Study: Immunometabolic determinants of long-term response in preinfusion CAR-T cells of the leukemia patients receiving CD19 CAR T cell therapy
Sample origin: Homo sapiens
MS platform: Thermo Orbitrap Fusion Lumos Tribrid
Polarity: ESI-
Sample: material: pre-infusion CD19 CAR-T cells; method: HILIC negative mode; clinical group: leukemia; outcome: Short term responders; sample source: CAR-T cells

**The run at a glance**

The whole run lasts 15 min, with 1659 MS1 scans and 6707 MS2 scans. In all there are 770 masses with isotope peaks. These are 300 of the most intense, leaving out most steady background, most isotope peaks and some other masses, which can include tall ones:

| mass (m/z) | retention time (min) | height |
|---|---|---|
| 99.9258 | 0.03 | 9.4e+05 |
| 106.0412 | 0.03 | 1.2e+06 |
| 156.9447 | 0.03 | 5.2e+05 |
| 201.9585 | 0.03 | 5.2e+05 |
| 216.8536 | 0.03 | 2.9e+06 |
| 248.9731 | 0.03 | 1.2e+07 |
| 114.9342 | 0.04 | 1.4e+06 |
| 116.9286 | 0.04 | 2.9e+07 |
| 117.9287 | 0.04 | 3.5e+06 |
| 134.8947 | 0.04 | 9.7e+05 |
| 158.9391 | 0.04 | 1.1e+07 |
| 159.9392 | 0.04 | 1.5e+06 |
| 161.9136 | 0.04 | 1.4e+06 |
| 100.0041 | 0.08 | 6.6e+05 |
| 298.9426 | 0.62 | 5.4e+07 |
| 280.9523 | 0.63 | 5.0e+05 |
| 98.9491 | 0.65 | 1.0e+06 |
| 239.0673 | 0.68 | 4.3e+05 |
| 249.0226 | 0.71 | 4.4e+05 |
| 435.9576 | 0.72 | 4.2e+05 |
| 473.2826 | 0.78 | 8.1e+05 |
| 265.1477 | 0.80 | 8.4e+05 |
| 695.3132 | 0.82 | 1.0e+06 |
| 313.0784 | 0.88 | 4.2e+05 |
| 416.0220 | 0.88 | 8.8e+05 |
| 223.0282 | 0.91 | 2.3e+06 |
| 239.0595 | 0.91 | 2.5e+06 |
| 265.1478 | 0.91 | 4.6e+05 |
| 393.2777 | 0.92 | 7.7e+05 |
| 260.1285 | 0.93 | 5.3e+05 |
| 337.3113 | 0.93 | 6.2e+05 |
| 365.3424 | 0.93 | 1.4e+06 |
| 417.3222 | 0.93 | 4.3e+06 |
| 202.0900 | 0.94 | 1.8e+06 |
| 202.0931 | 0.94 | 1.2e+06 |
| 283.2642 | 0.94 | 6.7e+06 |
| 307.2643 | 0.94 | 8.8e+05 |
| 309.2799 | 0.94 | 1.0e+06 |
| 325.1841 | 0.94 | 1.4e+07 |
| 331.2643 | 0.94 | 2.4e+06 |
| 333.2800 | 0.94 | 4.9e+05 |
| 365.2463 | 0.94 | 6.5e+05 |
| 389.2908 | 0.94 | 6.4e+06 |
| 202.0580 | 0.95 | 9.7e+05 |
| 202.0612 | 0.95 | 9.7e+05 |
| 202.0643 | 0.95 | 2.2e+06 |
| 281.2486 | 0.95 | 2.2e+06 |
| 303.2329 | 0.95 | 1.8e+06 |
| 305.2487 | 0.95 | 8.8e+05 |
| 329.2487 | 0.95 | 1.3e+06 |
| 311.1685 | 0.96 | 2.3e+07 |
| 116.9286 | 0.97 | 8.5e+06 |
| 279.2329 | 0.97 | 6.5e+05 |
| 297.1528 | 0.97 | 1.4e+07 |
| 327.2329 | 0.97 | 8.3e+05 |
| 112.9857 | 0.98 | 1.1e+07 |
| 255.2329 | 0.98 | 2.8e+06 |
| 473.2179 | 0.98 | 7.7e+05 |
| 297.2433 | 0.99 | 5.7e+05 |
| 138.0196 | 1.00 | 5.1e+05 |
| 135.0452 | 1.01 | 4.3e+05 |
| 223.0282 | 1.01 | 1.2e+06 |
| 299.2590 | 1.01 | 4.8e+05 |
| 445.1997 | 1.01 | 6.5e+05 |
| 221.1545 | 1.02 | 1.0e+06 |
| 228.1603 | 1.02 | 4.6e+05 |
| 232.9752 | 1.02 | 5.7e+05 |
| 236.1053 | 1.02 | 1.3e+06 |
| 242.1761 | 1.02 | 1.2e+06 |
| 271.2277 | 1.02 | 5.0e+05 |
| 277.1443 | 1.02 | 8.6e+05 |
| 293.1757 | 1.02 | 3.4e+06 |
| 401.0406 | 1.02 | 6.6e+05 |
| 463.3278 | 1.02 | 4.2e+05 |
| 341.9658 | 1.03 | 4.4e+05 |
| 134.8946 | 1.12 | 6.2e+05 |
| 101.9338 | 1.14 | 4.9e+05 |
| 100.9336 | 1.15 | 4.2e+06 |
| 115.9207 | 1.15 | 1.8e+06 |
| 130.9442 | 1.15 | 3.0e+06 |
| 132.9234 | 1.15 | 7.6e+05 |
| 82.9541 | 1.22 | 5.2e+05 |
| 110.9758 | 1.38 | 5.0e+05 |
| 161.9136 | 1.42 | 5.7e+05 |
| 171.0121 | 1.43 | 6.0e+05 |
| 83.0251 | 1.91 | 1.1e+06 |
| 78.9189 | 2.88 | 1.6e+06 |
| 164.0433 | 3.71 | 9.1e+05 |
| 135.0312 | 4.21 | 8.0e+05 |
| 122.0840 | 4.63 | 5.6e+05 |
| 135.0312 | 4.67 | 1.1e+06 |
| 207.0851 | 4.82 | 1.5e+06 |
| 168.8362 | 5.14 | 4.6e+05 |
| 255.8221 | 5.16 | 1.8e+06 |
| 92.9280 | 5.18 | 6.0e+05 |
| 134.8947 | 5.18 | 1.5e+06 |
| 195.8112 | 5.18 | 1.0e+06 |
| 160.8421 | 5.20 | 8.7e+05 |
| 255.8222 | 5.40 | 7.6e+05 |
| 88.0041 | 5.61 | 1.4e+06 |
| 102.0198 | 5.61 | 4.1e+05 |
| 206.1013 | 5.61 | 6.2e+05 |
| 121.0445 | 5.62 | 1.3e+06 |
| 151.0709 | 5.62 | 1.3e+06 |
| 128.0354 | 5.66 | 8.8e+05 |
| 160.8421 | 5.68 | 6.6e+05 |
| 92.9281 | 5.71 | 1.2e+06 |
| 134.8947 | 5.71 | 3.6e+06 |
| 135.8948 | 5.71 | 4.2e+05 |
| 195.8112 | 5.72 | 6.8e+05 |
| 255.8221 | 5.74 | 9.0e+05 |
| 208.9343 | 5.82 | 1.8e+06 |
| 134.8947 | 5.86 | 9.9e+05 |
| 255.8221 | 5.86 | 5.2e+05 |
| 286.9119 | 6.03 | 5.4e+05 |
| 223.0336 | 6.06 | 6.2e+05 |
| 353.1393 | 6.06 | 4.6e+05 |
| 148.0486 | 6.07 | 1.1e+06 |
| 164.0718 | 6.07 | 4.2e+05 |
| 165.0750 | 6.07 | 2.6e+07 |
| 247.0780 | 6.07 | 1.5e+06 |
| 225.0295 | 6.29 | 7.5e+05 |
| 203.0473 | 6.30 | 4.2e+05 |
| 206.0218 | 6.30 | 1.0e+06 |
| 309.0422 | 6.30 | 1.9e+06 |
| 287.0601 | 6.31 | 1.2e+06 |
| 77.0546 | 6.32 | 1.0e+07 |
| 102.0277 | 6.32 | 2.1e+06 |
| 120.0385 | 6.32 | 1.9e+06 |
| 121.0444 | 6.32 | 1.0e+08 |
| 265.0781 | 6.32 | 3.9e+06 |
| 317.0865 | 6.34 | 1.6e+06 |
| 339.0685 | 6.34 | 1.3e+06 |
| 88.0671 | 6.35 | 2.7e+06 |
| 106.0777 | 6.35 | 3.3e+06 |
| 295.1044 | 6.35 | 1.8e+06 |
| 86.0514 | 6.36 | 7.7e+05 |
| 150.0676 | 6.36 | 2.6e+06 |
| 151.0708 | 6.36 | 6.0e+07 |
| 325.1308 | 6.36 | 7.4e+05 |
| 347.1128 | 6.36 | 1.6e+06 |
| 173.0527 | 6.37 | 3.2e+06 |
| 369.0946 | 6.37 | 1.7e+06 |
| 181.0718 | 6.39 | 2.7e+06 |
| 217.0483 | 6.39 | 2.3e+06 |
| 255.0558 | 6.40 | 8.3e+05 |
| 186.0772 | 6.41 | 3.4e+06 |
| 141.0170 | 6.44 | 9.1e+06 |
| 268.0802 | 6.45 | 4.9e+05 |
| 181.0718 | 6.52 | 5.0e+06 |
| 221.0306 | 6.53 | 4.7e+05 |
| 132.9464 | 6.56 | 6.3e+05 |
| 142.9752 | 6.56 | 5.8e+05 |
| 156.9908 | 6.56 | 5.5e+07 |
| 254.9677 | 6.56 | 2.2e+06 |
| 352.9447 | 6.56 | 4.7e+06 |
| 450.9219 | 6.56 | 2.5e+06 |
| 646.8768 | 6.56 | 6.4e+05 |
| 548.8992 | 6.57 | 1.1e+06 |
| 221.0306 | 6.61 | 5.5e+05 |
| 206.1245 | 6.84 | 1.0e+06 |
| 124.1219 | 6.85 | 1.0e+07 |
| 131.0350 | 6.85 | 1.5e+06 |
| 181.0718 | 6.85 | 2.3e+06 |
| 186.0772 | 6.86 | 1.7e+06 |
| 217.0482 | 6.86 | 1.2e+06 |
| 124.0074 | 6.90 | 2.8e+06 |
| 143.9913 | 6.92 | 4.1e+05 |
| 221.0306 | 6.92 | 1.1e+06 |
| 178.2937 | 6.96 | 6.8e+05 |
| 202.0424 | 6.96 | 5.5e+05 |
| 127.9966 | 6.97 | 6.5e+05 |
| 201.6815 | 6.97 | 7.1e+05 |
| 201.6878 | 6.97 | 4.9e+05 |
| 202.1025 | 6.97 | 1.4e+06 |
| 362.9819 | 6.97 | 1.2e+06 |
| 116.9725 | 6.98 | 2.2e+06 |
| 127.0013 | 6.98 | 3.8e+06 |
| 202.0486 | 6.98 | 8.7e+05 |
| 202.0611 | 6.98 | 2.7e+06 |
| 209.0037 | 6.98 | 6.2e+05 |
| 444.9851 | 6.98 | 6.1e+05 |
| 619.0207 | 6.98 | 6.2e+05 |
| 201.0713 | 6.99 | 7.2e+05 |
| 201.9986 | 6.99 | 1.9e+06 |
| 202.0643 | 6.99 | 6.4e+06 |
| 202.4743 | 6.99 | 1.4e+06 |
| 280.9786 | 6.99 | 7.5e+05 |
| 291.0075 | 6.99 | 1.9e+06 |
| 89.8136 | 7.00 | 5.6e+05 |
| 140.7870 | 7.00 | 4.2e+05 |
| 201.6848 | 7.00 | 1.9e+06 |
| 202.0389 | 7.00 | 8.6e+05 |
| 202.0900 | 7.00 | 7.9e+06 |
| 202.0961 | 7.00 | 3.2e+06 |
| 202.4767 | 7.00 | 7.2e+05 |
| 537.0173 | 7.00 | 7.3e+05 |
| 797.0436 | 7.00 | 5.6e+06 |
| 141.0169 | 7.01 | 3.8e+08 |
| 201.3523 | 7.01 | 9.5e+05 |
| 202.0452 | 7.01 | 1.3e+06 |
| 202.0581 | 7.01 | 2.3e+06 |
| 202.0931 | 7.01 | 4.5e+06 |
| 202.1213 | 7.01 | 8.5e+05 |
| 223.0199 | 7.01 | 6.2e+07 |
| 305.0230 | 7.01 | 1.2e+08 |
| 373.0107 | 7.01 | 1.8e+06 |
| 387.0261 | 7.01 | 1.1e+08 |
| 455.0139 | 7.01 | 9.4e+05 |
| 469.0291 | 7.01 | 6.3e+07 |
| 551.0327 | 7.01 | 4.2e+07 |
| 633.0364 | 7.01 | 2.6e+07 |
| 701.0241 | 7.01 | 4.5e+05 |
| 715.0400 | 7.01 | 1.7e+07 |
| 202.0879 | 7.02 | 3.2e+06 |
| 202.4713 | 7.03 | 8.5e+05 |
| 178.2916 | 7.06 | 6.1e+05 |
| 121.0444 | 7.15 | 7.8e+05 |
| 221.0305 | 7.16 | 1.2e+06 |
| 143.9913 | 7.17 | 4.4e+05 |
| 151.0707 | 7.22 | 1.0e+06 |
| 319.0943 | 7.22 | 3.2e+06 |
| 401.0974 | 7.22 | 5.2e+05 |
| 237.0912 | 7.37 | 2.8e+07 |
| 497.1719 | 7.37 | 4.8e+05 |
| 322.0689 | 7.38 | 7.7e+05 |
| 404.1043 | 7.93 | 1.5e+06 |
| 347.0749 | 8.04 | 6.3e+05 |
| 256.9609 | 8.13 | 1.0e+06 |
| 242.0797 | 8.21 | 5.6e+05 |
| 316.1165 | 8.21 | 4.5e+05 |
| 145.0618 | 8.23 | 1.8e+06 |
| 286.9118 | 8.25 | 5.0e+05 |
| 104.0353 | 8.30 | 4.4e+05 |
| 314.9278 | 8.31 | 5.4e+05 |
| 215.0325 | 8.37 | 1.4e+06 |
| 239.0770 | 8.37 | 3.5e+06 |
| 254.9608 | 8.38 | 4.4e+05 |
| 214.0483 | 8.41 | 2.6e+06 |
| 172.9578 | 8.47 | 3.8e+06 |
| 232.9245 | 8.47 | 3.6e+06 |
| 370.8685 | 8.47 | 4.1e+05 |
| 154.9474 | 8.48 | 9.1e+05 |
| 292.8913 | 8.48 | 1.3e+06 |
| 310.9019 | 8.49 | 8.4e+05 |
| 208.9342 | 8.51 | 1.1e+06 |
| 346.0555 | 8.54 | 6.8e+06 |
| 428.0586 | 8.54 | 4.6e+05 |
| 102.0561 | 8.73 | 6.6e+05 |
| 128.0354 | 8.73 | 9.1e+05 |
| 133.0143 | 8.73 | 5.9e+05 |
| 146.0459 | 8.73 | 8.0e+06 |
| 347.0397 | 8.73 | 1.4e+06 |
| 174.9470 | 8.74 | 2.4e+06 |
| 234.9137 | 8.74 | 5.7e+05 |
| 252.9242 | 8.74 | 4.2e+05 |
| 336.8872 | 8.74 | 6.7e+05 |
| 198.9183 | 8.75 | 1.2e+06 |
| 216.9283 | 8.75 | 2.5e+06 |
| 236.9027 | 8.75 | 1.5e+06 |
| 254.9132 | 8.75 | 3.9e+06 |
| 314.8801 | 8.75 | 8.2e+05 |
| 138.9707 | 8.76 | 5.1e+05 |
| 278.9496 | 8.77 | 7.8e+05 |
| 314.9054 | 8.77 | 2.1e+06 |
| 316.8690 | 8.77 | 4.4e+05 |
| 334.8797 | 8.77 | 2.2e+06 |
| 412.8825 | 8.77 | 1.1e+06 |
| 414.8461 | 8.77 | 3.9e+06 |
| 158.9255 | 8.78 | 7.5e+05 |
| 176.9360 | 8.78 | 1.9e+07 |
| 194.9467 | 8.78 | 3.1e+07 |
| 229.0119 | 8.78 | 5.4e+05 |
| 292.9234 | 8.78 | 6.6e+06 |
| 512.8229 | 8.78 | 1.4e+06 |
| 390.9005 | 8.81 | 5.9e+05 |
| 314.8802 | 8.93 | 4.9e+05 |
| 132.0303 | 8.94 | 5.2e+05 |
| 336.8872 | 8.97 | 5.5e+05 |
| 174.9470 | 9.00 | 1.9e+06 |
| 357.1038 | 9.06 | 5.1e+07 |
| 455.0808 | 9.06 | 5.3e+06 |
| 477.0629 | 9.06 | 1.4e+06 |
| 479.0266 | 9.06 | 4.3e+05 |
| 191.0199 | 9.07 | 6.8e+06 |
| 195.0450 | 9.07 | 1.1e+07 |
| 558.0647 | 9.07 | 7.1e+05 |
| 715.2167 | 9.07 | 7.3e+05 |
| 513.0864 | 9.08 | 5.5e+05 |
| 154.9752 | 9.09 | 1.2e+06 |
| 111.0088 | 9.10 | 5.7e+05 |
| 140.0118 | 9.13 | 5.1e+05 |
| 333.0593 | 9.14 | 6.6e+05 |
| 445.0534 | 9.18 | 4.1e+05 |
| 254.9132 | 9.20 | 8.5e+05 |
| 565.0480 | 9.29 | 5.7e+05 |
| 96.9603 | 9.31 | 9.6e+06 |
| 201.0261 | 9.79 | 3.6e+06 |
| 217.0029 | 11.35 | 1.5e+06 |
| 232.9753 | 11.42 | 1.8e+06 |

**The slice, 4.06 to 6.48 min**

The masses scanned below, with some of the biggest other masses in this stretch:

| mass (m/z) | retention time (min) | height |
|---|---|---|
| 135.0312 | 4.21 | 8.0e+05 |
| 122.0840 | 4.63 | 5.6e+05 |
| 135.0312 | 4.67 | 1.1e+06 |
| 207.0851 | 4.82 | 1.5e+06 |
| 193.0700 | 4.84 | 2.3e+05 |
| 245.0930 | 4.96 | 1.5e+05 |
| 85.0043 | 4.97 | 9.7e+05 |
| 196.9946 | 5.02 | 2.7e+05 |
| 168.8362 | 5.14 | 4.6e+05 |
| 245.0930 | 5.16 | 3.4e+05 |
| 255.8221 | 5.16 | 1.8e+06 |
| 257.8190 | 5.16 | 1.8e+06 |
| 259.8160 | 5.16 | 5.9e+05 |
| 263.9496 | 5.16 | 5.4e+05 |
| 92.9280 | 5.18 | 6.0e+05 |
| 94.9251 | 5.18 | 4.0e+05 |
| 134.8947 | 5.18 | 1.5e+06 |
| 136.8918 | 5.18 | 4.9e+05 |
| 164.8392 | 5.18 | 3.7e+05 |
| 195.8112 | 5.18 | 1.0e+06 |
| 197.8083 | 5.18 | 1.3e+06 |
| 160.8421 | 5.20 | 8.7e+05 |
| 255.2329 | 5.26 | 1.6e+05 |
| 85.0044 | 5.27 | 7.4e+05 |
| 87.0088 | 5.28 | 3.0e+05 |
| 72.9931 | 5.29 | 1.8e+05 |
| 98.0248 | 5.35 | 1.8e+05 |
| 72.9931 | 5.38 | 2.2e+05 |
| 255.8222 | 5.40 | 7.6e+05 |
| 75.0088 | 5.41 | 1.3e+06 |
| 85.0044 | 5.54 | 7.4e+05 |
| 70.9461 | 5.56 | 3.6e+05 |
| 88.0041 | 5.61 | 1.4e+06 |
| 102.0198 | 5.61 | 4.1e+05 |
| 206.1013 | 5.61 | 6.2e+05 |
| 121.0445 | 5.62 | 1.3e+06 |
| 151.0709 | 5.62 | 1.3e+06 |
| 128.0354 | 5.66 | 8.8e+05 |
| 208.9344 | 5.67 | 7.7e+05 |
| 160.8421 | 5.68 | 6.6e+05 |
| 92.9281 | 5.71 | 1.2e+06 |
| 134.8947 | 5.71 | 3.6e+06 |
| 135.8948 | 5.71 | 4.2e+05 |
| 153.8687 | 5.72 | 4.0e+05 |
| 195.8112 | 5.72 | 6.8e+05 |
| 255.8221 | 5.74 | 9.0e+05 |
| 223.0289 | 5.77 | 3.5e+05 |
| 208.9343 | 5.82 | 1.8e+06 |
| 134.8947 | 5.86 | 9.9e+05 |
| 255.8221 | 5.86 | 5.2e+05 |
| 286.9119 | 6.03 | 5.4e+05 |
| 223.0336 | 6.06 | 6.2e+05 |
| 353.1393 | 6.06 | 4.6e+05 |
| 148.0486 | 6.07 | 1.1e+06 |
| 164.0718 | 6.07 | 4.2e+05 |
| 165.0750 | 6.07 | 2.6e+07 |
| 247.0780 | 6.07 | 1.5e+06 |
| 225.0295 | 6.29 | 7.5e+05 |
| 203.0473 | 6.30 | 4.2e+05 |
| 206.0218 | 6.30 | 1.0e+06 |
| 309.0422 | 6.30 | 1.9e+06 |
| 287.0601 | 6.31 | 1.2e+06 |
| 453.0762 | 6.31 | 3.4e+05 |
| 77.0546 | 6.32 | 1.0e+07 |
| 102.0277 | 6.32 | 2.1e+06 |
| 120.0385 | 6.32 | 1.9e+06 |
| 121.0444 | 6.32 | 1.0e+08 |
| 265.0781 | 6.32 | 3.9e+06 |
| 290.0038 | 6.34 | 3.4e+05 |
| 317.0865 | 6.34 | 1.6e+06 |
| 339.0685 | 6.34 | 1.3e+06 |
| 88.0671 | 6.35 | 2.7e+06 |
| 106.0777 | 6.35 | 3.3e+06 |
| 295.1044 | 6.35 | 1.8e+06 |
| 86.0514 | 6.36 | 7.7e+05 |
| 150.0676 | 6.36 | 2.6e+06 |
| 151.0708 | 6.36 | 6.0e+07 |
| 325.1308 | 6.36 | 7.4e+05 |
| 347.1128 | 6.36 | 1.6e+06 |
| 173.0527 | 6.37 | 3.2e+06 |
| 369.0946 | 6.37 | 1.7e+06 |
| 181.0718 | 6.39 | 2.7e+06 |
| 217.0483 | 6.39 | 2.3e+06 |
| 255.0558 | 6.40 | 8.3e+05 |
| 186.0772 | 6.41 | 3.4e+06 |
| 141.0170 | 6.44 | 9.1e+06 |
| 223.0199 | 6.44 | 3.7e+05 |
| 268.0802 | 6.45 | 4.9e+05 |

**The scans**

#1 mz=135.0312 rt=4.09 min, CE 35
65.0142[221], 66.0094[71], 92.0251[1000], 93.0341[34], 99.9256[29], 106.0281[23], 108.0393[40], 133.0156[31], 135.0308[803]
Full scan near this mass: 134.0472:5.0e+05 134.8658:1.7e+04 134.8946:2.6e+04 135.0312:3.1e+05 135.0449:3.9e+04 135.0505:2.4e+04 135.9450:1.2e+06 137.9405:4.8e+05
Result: Ion formula C5H3N4O-; adduct and structure open.
Annotated peaks:
65.0142: C3HN2- (loss of C2H2N2O)
92.0251: C4H2N3- (loss of HNCO)
135.0308: precursor

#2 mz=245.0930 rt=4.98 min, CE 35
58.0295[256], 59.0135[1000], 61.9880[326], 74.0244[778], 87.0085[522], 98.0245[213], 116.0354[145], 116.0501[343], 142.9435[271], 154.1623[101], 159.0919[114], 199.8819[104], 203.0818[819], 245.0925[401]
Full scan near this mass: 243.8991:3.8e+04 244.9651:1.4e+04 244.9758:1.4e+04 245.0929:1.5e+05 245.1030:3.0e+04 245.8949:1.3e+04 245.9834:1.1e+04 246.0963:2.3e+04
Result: Ion formula C13H13N2O3-; adduct and structure open.
Annotated peaks:
58.0295: C2H4NO- (loss of C11H9NO2)
59.0135: C2H3O2- (loss of C11H10N2O)
74.0244: C2H4NO2- (loss of C11H9NO)
87.0085: C3H3O3- (loss of C10H10N2)
98.0245: C4H4NO2- (loss of C9H9NO)
116.0354: C4H6NO3- (loss of C9H7N)
116.0501: C8H6N- (loss of C5H7NO3)
159.0919: C10H11N2- (loss of C3H2O3)
203.0818: C11H11N2O2- (loss of C2H2O)
245.0925: precursor

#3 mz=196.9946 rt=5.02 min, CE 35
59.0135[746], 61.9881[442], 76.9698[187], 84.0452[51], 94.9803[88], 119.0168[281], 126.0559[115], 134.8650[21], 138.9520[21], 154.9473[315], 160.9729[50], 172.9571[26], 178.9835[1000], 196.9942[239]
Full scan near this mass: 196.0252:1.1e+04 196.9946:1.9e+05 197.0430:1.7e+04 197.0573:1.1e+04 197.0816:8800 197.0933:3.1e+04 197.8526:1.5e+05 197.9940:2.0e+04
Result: Mass differences fit H2O to 178.9835, C3H6 to 154.9473. Fragments with one fitting formula: 59.0135 C2H3O2-. No formula scored well. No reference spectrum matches.

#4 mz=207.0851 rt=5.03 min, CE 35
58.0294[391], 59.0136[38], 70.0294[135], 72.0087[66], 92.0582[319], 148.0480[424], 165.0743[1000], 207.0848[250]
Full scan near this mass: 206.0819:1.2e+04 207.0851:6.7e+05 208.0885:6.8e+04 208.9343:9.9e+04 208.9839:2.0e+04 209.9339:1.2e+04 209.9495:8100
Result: Mass differences fit C2H2O to 165.0743. Fragments with one fitting formula: 72.0087 C2H2NO2-, 70.0294 C3H4NO-, 58.0294 C2H4NO-. No formula scored well. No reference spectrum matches.

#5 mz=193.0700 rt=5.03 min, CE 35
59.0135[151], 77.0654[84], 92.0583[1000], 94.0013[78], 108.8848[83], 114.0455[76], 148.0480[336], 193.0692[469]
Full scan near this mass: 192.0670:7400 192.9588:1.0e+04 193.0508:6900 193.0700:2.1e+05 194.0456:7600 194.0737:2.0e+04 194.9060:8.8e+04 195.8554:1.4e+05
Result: Mass differences fit CH3NO to 148.0480. Fragments with one fitting formula: 59.0135 C2H3O2-. No formula scored well. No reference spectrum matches.

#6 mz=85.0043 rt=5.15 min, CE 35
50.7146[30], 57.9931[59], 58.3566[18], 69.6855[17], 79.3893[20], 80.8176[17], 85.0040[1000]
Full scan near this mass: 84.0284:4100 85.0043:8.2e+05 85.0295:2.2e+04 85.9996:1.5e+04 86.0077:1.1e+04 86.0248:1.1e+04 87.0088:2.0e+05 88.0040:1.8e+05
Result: Ion formula C2HN2O2-; adduct and structure open. A better scan would help confirm this.

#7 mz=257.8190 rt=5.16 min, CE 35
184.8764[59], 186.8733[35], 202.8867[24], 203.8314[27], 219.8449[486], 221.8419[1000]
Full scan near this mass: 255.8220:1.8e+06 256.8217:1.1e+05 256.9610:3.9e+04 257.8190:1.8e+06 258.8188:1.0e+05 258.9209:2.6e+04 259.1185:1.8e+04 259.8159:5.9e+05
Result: Reads as inorganic or metal-containing ion.

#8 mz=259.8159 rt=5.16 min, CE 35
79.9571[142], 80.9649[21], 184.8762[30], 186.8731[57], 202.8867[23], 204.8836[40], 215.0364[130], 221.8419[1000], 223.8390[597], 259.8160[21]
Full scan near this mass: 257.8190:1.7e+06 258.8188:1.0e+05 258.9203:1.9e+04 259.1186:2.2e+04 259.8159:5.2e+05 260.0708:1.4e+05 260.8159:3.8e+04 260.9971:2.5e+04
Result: Reads as inorganic or metal-containing ion.

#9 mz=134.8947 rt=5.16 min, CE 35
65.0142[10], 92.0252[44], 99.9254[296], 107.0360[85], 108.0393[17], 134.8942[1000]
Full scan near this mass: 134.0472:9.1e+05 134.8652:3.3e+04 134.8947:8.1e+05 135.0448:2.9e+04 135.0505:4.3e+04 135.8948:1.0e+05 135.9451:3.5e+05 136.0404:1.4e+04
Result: No formula scored well. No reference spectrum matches.

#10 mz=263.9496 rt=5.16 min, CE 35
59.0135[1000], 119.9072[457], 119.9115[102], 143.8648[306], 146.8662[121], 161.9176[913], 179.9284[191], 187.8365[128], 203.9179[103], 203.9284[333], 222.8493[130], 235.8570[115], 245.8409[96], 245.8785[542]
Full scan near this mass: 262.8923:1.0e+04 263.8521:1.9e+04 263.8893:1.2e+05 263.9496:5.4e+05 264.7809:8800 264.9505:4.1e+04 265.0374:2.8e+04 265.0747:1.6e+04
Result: Reads as inorganic or metal-containing ion.

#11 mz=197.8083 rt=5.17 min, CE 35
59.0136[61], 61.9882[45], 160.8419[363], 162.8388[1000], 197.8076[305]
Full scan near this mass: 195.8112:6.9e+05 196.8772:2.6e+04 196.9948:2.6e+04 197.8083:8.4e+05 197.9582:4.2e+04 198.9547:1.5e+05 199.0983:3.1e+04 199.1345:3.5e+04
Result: Reads as inorganic or metal-containing ion. A better scan would help confirm this.

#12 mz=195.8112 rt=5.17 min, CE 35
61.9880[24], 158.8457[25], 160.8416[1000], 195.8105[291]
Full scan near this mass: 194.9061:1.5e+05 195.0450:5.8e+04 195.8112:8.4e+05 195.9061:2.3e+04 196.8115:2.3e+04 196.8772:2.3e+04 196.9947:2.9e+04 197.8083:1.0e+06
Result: Reads as inorganic or metal-containing ion. A better scan would help confirm this.

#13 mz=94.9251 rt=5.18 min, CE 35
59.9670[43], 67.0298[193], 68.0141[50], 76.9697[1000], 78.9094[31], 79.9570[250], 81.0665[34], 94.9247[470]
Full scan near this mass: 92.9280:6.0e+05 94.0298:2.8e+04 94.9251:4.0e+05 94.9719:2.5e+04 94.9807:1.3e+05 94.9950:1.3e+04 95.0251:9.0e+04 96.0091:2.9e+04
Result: Reads as inorganic or metal-containing ion.

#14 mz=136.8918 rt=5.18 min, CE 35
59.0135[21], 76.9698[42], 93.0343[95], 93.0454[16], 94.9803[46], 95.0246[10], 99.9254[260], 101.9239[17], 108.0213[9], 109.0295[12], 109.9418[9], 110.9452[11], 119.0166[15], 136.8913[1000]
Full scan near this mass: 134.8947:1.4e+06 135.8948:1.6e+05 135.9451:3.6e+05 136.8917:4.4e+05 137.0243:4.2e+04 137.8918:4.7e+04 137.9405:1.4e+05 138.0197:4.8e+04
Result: No formula scored well. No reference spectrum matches.

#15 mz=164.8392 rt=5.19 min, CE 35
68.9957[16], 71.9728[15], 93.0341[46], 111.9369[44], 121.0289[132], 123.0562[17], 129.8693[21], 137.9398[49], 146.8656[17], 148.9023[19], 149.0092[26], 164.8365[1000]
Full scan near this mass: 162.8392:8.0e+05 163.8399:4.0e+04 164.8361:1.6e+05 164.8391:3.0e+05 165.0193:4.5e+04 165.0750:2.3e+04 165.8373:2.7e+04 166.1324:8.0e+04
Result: No formula scored well. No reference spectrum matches.

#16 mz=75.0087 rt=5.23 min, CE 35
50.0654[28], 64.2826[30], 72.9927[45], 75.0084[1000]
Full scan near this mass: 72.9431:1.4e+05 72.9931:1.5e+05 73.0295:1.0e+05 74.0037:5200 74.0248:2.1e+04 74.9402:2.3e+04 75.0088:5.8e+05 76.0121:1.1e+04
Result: Ion formula C2H3O3-; adduct and structure open.

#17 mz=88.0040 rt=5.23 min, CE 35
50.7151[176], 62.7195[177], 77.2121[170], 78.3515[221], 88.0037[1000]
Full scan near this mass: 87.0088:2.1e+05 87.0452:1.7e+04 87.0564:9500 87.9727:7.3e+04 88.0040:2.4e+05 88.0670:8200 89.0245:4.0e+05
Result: Ion formula C2H2NO3-; adduct and structure open. A better scan would help confirm this.

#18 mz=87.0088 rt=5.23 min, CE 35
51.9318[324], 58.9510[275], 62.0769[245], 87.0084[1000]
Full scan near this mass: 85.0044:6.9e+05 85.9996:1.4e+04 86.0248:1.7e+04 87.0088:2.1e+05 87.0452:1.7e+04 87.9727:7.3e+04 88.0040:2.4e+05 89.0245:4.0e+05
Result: Best ion formula, uncertain: C3H3O3-.

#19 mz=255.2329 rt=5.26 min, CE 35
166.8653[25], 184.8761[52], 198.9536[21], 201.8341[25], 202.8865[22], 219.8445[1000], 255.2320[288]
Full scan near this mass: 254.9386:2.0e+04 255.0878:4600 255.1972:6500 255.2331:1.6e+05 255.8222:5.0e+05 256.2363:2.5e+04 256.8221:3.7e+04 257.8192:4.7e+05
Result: Best ion formula, uncertain: C16H31O2-. A better scan would help confirm this. Much of the strong signal is not assigned to this ion. The spectrum may be mixed.

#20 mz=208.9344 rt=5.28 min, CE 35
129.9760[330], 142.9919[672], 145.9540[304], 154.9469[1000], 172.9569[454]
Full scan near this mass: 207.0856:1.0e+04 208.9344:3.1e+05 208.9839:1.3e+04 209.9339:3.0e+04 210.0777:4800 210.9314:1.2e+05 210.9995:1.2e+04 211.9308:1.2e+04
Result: Reads as inorganic or metal-containing ion.

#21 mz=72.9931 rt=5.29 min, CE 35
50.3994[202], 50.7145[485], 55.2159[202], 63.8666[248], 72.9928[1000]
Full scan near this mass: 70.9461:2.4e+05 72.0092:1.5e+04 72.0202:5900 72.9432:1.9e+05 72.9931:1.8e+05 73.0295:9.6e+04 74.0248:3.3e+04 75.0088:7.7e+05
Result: Ion formula C2HO3-; adduct and structure open. A better scan would help confirm this. The spectrum may be mixed.

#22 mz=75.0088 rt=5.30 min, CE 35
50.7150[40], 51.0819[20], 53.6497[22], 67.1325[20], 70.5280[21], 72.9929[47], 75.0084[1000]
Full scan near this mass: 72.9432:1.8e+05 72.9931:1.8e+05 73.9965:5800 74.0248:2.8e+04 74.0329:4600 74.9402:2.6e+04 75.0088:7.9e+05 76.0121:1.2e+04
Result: Ion formula C2H3O3-; adduct and structure open. A better scan would help confirm this.

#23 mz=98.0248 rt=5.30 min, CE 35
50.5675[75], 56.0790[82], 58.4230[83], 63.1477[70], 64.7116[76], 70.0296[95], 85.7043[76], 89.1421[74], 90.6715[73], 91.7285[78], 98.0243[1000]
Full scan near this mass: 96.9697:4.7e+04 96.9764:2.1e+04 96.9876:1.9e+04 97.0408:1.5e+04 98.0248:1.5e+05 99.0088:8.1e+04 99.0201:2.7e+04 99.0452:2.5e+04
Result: Ion formula C4H4NO2-; adduct and structure open. A better scan would help confirm this.

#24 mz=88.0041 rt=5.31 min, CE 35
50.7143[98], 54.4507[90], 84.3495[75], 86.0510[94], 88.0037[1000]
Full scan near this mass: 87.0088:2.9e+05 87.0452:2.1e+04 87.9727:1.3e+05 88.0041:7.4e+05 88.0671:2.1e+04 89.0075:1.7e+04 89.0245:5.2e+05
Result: Ion formula C2H2NO3-; adduct and structure open. A better scan would help confirm this.

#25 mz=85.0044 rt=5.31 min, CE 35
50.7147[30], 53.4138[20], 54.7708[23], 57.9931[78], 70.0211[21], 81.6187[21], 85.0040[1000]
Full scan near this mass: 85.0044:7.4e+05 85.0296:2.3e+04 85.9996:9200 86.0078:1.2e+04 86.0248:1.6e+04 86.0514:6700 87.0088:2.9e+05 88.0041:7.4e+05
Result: Ion formula C2HN2O2-; adduct and structure open. A better scan would help confirm this.

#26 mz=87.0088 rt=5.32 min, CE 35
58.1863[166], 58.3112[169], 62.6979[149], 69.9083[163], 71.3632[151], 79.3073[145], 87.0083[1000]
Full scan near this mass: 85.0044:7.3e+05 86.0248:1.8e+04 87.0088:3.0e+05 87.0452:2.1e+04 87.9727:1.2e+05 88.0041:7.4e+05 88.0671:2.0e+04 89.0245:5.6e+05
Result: Ion formula C3H3O3-; adduct and structure open. A better scan would help confirm this.

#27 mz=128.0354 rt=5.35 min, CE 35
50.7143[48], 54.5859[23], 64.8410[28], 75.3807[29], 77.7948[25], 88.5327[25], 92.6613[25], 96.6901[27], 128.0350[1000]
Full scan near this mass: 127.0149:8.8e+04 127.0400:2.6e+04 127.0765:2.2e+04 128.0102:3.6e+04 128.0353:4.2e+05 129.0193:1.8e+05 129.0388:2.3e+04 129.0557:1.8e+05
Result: Ion formula C5H6NO3-; adduct and structure open. A better scan would help confirm this.

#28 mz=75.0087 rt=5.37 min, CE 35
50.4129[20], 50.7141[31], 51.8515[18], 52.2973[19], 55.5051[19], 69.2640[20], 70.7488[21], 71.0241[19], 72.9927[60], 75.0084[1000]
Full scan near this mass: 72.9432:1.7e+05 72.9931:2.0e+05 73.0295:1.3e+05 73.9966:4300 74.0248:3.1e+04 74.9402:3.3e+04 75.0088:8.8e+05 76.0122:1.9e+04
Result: C2H3O3-; most likely C2H4O3 as [M-H]-. No structure assigned.

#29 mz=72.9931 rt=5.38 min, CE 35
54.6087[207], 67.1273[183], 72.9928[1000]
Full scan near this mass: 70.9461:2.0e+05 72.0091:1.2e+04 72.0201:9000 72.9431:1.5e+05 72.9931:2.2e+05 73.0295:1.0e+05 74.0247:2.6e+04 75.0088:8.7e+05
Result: Ion formula C2HO3-; adduct and structure open. A better scan would help confirm this. The spectrum may be mixed.

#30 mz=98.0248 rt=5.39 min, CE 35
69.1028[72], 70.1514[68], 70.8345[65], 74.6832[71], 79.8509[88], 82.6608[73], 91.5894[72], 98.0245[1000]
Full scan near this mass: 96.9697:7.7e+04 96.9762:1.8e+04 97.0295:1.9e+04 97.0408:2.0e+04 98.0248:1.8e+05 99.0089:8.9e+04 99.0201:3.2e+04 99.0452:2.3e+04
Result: Ion formula C4H4NO2-; adduct and structure open. A better scan would help confirm this.

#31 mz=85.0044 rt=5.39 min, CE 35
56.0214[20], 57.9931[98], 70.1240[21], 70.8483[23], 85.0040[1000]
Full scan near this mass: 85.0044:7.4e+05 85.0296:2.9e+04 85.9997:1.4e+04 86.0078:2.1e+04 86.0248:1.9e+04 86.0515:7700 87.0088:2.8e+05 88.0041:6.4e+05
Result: C2HN2O2-; most likely C2H2N2O2 as [M-H]-. No structure assigned. A better scan would help confirm this.
Annotated peaks:
57.9931: CNO2- (loss of HCN)
85.0040: precursor
Ranked candidates for C2H2N2O2 [M-H]-:
0.04 1-cyano-N-hydroxyformamide, N#CC(=O)NO
0.03 1,2,4-oxadiazol-3-one, O=c1nco[nH]1
0.03 1,2,5-oxadiazol-3-one, Oc1cnon1 (in silico)
0.90 other

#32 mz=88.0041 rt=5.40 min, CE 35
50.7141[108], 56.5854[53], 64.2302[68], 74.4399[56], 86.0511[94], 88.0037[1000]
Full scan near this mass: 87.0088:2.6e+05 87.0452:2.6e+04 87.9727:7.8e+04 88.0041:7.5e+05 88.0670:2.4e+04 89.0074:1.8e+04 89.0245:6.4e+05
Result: Ion formula C2H2NO3-; adduct and structure open. A better scan would help confirm this.

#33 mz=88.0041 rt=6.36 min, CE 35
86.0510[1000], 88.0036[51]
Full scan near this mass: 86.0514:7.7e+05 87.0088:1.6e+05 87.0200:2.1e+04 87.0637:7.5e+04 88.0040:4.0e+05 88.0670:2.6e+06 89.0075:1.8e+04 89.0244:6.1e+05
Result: Ion formula C2H2NO3-; adduct and structure open. A better scan would help confirm this. Much of the strong signal is not assigned to this ion. The spectrum may be mixed.

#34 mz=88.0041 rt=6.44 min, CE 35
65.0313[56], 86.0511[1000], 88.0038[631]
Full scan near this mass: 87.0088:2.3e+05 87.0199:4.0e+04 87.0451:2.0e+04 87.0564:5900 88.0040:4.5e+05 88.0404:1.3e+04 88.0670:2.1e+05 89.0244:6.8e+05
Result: Ion formula C2H2NO3-; adduct and structure open. A better scan would help confirm this.

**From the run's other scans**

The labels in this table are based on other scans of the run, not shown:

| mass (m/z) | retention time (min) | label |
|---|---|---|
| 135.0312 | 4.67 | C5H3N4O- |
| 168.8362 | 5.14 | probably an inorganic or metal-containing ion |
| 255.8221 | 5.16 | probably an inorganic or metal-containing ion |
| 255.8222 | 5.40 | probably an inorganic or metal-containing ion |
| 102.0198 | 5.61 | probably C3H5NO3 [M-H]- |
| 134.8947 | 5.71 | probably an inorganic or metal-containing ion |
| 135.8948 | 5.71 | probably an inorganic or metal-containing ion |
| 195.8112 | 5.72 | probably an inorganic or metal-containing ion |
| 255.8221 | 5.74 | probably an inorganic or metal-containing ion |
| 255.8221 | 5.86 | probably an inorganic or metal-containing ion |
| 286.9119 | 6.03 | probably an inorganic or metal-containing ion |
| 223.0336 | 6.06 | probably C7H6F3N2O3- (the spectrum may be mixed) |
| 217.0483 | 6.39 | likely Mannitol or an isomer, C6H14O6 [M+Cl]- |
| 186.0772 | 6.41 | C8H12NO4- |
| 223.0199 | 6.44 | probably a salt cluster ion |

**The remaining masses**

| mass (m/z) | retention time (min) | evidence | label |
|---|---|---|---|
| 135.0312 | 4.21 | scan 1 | C5H3N4O- |
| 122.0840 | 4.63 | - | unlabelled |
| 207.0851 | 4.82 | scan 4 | unlabelled |
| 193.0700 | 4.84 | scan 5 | unlabelled |
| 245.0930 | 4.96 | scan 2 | C13H13N2O3- |
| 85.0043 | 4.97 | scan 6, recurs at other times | probably C2HN2O2- (perhaps background, or a peak's tail) |
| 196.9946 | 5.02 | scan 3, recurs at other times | unlabelled (perhaps background, or a peak's tail) |
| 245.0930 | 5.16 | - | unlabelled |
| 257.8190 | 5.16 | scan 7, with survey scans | probably an isotope peak of 255.8221 |
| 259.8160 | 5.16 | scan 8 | probably an inorganic or metal-containing ion |
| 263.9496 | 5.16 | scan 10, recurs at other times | probably an inorganic or metal-containing ion (perhaps background, or a peak's tail) |
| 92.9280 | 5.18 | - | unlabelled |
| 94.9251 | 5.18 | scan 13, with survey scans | probably an isotope peak of 92.9280 |
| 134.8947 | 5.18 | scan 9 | unlabelled |
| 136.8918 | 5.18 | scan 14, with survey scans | probably an isotope peak of 134.8947 |
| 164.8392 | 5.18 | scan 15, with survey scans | probably an isotope peak of 162.8424 |
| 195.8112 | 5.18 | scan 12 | probably an inorganic or metal-containing ion |
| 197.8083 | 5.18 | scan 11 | probably an inorganic or metal-containing ion |
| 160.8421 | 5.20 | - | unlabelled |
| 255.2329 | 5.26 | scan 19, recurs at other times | tentatively C16H31O2- (the spectrum may be mixed) (perhaps background, or a peak's tail) |
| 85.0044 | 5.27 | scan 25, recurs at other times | probably C2HN2O2- (perhaps background, or a peak's tail) |
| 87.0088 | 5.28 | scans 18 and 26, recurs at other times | tentatively C3H3O3- (perhaps background, or a peak's tail) |
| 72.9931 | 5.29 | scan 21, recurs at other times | probably C2HO3- (the spectrum may be mixed) (perhaps background, or a peak's tail) |
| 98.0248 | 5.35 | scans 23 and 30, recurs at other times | probably C4H4NO2- (perhaps background, or a peak's tail) |
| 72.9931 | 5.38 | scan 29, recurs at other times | probably C2HO3- (the spectrum may be mixed) (perhaps background, or a peak's tail) |
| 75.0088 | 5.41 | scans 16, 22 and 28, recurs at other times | probably C2H4O3 [M-H]- (perhaps background, or a peak's tail) |
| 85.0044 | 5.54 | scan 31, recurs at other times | probably C2H2N2O2 [M-H]- (perhaps background, or a peak's tail) |
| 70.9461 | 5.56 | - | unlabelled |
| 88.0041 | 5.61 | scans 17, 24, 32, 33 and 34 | probably C2H2NO3- |
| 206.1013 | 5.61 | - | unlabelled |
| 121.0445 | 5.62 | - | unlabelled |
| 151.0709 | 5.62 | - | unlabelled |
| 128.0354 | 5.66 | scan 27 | probably C5H6NO3- |
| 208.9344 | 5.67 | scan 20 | probably an inorganic or metal-containing ion |
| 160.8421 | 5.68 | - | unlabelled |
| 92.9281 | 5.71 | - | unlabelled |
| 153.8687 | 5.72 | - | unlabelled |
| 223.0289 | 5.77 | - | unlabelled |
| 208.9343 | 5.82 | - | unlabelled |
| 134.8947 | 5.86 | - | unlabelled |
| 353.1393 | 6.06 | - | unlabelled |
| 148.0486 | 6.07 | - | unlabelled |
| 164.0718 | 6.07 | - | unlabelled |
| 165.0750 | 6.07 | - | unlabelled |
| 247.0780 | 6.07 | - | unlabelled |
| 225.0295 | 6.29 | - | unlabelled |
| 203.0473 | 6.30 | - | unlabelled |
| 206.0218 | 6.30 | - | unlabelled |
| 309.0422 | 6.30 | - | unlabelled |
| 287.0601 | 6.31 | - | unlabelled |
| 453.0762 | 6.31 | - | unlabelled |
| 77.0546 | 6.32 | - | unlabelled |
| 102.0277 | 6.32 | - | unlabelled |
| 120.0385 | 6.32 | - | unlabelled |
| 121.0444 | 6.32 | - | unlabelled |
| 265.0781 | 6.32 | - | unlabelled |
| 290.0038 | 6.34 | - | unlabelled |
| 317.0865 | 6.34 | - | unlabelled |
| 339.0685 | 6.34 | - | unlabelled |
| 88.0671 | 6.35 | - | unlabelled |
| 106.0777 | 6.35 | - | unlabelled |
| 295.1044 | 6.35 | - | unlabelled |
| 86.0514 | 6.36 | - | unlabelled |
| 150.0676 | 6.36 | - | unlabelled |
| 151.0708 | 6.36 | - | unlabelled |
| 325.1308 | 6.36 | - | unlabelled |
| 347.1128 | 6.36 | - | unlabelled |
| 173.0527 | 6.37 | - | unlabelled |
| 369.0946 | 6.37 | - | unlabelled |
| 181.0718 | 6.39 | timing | probably [M-H]- of the molecule that gives 217.0483 (likely Mannitol or an isomer) |
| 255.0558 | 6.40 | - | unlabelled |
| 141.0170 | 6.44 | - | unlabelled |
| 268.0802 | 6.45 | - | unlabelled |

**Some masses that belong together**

- At 6.39 min, 2 masses probably come from one molecule, likely Mannitol or an isomer (C6H14O6): 217.0483 [M+Cl]- and 181.0718 [M-H]-.